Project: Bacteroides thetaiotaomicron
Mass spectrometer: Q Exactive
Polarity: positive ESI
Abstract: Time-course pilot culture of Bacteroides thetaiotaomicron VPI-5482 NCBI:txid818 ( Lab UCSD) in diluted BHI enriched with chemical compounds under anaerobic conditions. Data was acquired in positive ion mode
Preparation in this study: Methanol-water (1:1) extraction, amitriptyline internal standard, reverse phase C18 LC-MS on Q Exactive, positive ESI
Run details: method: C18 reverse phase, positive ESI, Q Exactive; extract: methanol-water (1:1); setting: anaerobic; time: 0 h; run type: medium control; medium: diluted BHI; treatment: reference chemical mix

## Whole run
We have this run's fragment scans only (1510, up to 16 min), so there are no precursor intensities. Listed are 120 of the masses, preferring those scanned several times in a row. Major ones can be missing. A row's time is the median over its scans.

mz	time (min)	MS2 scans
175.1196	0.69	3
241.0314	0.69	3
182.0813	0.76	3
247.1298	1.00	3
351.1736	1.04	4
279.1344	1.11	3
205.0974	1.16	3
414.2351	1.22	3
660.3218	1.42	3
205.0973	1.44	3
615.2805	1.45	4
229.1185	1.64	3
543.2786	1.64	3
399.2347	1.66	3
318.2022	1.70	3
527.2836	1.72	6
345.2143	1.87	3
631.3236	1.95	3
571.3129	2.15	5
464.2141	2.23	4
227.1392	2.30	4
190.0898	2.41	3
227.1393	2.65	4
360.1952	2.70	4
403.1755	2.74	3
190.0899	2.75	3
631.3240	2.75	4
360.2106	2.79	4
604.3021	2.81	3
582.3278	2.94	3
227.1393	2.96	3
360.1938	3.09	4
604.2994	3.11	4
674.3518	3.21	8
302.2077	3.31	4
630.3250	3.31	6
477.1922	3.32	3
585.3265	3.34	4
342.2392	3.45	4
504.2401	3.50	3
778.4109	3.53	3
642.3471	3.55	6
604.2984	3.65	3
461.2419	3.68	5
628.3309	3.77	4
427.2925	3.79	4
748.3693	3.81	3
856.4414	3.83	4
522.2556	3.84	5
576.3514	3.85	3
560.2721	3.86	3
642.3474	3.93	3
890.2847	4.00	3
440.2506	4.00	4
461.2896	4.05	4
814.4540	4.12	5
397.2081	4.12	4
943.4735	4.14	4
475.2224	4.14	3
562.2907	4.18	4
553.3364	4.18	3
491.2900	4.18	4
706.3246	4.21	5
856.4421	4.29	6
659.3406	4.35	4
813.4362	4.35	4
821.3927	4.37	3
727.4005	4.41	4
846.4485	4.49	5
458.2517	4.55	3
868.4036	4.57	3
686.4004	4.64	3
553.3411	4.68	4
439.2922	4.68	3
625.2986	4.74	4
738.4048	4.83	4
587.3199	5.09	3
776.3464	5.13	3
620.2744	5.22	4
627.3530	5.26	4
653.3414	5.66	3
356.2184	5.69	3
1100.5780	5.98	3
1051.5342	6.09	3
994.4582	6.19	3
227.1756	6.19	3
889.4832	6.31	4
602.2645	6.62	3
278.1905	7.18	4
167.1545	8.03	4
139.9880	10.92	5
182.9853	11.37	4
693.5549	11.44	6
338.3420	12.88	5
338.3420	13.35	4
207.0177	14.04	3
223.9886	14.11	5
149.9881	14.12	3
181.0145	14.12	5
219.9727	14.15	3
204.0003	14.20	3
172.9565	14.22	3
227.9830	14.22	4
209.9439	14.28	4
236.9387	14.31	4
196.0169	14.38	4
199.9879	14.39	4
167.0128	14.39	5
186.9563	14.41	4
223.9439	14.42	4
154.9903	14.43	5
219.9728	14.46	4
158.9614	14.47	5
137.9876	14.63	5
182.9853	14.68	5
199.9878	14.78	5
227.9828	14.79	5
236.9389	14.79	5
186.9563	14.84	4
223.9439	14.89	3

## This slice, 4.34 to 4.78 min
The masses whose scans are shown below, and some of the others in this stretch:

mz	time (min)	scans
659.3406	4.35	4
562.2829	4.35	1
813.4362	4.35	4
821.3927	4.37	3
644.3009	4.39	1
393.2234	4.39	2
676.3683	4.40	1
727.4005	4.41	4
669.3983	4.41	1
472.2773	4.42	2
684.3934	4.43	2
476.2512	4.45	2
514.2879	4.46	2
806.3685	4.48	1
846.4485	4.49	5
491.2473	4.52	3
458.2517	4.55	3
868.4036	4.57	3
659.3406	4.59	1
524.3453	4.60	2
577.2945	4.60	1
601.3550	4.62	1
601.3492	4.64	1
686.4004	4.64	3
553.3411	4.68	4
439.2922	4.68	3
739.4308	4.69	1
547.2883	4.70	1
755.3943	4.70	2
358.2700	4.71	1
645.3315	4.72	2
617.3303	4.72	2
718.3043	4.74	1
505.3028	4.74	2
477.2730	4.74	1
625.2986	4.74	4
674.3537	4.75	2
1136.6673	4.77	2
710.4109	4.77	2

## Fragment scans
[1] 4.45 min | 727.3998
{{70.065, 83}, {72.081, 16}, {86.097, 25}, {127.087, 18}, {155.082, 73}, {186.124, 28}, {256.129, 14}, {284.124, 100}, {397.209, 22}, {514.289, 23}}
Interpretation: Tentative composition C32H55N8O11+.
Peaks:
70.065 = C4H8N+
72.081 = C4H10N+
86.097 = C5H12N+
127.087 = C6H11N2O+
155.082 = C7H11N2O2+
186.124 = C8H16N3O2+
256.129 = C11H18N3O4+
284.124 = C12H18N3O5+
514.289 = C23H40N5O8+

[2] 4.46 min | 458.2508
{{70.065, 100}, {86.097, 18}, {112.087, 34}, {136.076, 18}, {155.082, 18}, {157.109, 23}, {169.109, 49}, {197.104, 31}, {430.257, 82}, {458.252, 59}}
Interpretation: Tentative composition C22H32N7O4+. Class: Carboxylic acids and derivatives.
Candidates for C22H31N7O4 [M+H]+, with the chance of each:
N=C(N)NCCCC1NC(=O)CNC(=O)C2CCCN2C(=O)C(Cc2ccccc2)NC1=O (in silico) (8%)
N=C(N)NCCCC1NC(=O)C(Cc2ccccc2)NC(=O)C2CCCN2C(=O)CNC1=O (in silico) (4%)
other (88%)
Peaks:
70.065 = C4H8N+
86.097 = C5H12N+
112.087 = C5H10N3+
136.076 = C8H10NO+
155.082 = C7H11N2O2+
157.109 = C6H13N4O+
169.109 = C7H13N4O+
197.104 = C8H13N4O2+
430.257 = C21H32N7O3+ (loss of CO)
458.252 = precursor

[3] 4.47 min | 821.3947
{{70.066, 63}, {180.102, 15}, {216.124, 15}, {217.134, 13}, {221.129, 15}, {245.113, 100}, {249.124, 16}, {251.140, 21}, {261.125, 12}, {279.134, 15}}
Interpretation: Tentative composition C38H57N6O14+.
Peaks:
70.066 = C4H8N+
180.102 = C10H14NO2+
217.134 = C13H17N2O+
221.129 = C12H17N2O2+
245.113 = C10H17N2O5+
249.124 = C13H17N2O3+
251.140 = C13H19N2O3+
279.134 = C14H19N2O4+

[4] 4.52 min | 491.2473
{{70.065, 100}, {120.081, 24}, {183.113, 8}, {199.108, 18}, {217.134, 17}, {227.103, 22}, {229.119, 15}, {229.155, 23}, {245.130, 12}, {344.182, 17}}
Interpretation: Low-mass fragments fit 120.081 C8H10N+, 70.065 C4H8N+. Possible markers: 120.081 (phenylalanine immonium), 70.065 (proline immonium).

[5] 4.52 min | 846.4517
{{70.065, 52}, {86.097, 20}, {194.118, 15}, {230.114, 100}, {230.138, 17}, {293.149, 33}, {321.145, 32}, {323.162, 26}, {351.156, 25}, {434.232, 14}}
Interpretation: Low-mass fragments fit 86.097 C5H12N+, 70.065 C4H8N+. Possible markers: 86.097 (leucine or isoleucine immonium), 70.065 (proline immonium).

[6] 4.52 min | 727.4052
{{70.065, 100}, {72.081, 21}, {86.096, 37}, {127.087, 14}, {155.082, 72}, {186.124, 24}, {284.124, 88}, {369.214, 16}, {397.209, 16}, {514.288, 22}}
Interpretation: Low-mass fragments fit 155.082 C7H11N2O2+, 127.087 C6H11N2O+, 86.096 C5H12N+, 72.081 C4H10N+, 70.065 C4H8N+. Possible markers: 86.096 (leucine or isoleucine immonium), 70.065 (proline immonium).

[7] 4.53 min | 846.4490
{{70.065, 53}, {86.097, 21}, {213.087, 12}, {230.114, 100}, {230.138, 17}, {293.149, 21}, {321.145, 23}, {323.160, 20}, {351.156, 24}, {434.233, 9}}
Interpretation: Low-mass fragments fit 86.097 C5H12N+, 70.065 C4H8N+. Possible markers: 86.097 (leucine or isoleucine immonium), 70.065 (proline immonium).

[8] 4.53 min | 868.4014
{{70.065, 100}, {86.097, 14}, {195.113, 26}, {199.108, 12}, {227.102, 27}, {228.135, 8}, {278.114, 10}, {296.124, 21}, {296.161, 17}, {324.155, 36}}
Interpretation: Likely formula C37H57N9O15 ([M+H]+, ion C37H58N9O15+). Class: Polypeptides.
Peaks:
70.065 = C4H8N+
86.097 = C5H12N+
195.113 = C10H15N2O2+
199.108 = C9H15N2O3+
227.102 = C10H15N2O4+
228.135 = C10H18N3O3+
296.124 = C13H18N3O5+
296.161 = C14H22N3O4+
324.155 = C15H22N3O5+

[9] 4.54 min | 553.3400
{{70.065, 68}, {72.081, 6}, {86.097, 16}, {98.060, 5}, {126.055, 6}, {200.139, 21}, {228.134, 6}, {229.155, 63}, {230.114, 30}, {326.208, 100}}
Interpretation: Low-mass fragments fit 126.055 C6H8NO2+, 86.097 C5H12N+, 72.081 C4H10N+, 70.065 C4H8N+. Possible markers: 86.097 (leucine or isoleucine immonium), 70.065 (proline immonium).

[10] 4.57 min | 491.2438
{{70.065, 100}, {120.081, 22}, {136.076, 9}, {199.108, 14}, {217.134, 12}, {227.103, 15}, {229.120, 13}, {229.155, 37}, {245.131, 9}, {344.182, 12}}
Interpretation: Low-mass fragments fit 136.076 C8H10NO+, 120.081 C8H10N+, 70.065 C4H8N+. Possible markers: 120.081 (phenylalanine immonium), 70.065 (proline immonium).

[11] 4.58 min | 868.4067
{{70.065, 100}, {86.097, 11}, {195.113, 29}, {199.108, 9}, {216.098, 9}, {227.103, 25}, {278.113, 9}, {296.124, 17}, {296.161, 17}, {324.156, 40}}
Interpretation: Likely formula C37H57N9O15 ([M+H]+, ion C37H58N9O15+). Class: Polypeptides.
Peaks:
70.065 = C4H8N+
86.097 = C5H12N+
195.113 = C10H15N2O2+
199.108 = C9H15N2O3+
227.103 = C10H15N2O4+
278.113 = C13H16N3O4+
296.124 = C13H18N3O5+
296.161 = C14H22N3O4+
324.156 = C15H22N3O5+

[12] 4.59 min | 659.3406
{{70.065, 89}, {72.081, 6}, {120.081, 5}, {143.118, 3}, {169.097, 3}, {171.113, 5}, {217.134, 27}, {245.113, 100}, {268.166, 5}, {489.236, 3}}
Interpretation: Likely CC(NC(=O)C(N)C(C)C)C(=O)N1CCCC1C(=O)NC(Cc1ccccc1)C(=O)N1CCCC1C(=O)NC(CCC(=O)O)C(=O)O or a close isomer (C32H46N6O9, [M+H]+). Class: Carboxylic acids and derivatives.
Peaks:
70.065 = C4H8N+
72.081 = C4H10N+
120.081 = C8H10N+
171.113 = C8H15N2O2+
217.134 = C13H17N2O+
245.113 = C10H17N2O5+
268.166 = C13H22N3O3+

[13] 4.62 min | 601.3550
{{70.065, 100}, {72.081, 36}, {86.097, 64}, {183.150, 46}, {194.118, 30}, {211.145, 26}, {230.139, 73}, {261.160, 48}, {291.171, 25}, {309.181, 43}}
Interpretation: Likely formula C27H48N6O9 ([M+H]+, ion C27H49N6O9+). A better scan would help confirm this.
Peaks:
70.065 = C4H8N+
72.081 = C4H10N+
86.097 = C5H12N+
183.150 = C10H19N2O+
194.118 = C11H16NO2+
211.145 = C11H19N2O2+
230.139 = C11H20NO4+
261.160 = C15H21N2O2+
291.171 = C16H23N2O3+
309.181 = C16H25N2O4+

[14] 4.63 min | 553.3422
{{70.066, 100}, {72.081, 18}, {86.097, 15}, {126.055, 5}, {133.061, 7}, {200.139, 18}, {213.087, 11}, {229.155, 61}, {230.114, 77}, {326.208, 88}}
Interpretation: Low-mass fragments fit 86.097 C5H12N+, 72.081 C4H10N+, 70.066 C4H8N+. Possible markers: 70.066 (proline immonium). Formula candidates: C28H49N4O5S+, score 0.29.

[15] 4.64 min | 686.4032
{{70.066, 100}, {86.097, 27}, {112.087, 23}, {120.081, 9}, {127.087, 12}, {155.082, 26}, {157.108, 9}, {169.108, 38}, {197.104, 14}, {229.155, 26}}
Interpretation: Low-mass fragments fit 169.108 C7H13N4O+, 157.108 C6H13N4O+, 155.082 C7H11N2O2+, 127.087 C6H11N2O+, 120.081 C8H10N+, 112.087 C5H10N3+, 86.097 C5H12N+, 70.066 C4H8N+. Possible markers: 86.097 (leucine or isoleucine immonium), 70.066 (proline immonium).

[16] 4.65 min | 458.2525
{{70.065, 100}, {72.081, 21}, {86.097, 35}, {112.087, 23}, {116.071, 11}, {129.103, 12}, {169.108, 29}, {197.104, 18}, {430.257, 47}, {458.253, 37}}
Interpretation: Tentative composition C22H32N7O4+.
Candidates for C22H31N7O4 [M+H]+, with the chance of each:
N=C(N)NCCCC1NC(=O)CNC(=O)C2CCCN2C(=O)C(Cc2ccccc2)NC1=O (in silico) (8%)
N=C(N)NCCCC1NC(=O)C(Cc2ccccc2)NC(=O)C2CCCN2C(=O)CNC1=O (in silico) (4%)
other (88%)
Peaks:
70.065 = C4H8N+
72.081 = C4H10N+
86.097 = C5H12N+
112.087 = C5H10N3+
116.071 = C5H10NO2+
129.103 = C6H13N2O+
169.108 = C7H13N4O+
197.104 = C8H13N4O2+
430.257 = C21H32N7O3+ (loss of CO)
458.253 = precursor

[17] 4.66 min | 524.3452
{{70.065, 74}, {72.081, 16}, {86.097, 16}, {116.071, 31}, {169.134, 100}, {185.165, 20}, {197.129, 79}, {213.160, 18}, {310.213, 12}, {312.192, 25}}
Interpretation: [M+H]+ of C26H45N5O6; a weak lead is CC(C)CC(NC(=O)C(N)C(C)C)C(=O)N1CCCC1C(=O)NC(C(=O)N1CCCC1C(=O)O)C(C)C or something close to it. Class: Polypeptides.
Peaks:
70.065 = C4H8N+
72.081 = C4H10N+
86.097 = C5H12N+
116.071 = C5H10NO2+
169.134 = C9H17N2O+
185.165 = C10H21N2O+
197.129 = C10H17N2O2+
213.160 = C11H21N2O2+
310.213 = C16H28N3O3+
312.192 = C15H26N3O4+

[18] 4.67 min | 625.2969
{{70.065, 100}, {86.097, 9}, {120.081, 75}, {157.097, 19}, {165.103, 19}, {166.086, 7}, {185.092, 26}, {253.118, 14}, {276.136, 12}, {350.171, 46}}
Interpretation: [M+H]+ of C31H40N6O8; a weak lead is NC(=O)CCC(NC(=O)C(N)Cc1ccccc1)C(=O)N1CCCC1C(=O)NC(CO)C(=O)NC(Cc1ccccc1)C(=O)O or something close to it. Class: Carboxylic acids and derivatives.
Peaks:
70.065 = C4H8N+
86.097 = C5H12N+
120.081 = C8H10N+
157.097 = C7H13N2O2+
165.103 = C9H13N2O+
166.086 = C9H12NO2+
185.092 = C8H13N2O3+
253.118 = C12H17N2O4+
276.136 = C16H20O4+•
350.171 = C17H24N3O5+

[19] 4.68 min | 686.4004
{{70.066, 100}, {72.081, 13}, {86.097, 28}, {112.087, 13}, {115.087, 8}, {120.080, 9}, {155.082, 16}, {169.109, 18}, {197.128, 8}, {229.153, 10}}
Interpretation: Likely formula C33H51N9O7 ([M+H]+, ion C33H52N9O7+).
Candidates for C33H51N9O7 [M+H]+, with the chance of each:
CCC(C)C(NC(=O)C1CCCN1C(=O)C(Cc1ccccc1)NC(=O)C1CCCN1C(=O)CNC(=O)C(N)CCCNC(=N)N)C(=O)O (47%)
CC(C)CC(NC(=O)C1CCCN1C(=O)C(Cc1ccccc1)NC(=O)C1CCCN1C(=O)CNC(=O)C(N)CCCNC(=N)N)C(=O)O (in silico) (3%)
other (50%)
Peaks:
70.066 = C4H8N+
72.081 = C4H10N+
86.097 = C5H12N+
112.087 = C5H10N3+
115.087 = C5H11N2O+
120.080 = C8H10N+
155.082 = C7H11N2O2+
169.109 = C7H13N4O+
197.128 = C10H17N2O2+

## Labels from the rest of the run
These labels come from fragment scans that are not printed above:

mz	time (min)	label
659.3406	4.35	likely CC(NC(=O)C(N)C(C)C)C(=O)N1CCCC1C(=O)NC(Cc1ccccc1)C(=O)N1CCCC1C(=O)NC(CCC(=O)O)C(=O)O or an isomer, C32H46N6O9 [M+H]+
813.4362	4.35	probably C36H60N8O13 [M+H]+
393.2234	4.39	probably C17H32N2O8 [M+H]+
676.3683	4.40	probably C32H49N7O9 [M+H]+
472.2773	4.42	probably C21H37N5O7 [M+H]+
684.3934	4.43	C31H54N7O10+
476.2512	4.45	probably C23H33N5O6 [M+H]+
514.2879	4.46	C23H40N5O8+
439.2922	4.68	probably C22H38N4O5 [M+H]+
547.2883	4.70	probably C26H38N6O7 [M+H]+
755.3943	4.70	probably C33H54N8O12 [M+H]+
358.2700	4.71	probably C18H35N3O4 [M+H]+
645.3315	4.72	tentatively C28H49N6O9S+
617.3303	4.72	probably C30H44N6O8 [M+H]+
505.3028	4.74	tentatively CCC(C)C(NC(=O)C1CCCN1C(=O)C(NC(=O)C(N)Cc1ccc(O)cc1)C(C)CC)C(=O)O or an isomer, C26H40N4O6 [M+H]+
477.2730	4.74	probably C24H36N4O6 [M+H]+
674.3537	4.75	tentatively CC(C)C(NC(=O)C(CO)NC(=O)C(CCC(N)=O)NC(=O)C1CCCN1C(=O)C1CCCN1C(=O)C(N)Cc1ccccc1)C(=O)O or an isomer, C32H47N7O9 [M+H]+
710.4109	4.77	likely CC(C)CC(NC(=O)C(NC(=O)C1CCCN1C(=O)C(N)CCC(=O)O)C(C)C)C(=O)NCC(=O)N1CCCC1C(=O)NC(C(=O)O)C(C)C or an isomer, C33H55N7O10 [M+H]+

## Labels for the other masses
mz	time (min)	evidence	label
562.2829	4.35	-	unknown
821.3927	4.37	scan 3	tentatively C38H57N6O14+
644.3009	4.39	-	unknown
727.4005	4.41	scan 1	tentatively C32H55N8O11+
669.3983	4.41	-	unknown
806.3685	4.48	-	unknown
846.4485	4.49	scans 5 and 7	unknown
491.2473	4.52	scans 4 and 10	unknown
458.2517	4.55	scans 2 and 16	tentatively C22H32N7O4+
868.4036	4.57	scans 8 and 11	probably C37H57N9O15 [M+H]+
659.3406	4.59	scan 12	likely CC(NC(=O)C(N)C(C)C)C(=O)N1CCCC1C(=O)NC(Cc1ccccc1)C(=O)N1CCCC1C(=O)NC(CCC(=O)O)C(=O)O or an isomer, C32H46N6O9 [M+H]+
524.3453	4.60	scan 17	tentatively CC(C)CC(NC(=O)C(N)C(C)C)C(=O)N1CCCC1C(=O)NC(C(=O)N1CCCC1C(=O)O)C(C)C or an isomer, C26H45N5O6 [M+H]+
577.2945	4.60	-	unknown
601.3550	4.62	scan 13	probably C27H48N6O9 [M+H]+
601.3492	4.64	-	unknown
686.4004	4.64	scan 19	probably C33H51N9O7 [M+H]+
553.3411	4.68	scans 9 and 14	unknown
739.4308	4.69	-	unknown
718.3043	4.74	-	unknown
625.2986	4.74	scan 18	tentatively NC(=O)CCC(NC(=O)C(N)Cc1ccccc1)C(=O)N1CCCC1C(=O)NC(CO)C(=O)NC(Cc1ccccc1)C(=O)O or an isomer, C31H40N6O8 [M+H]+
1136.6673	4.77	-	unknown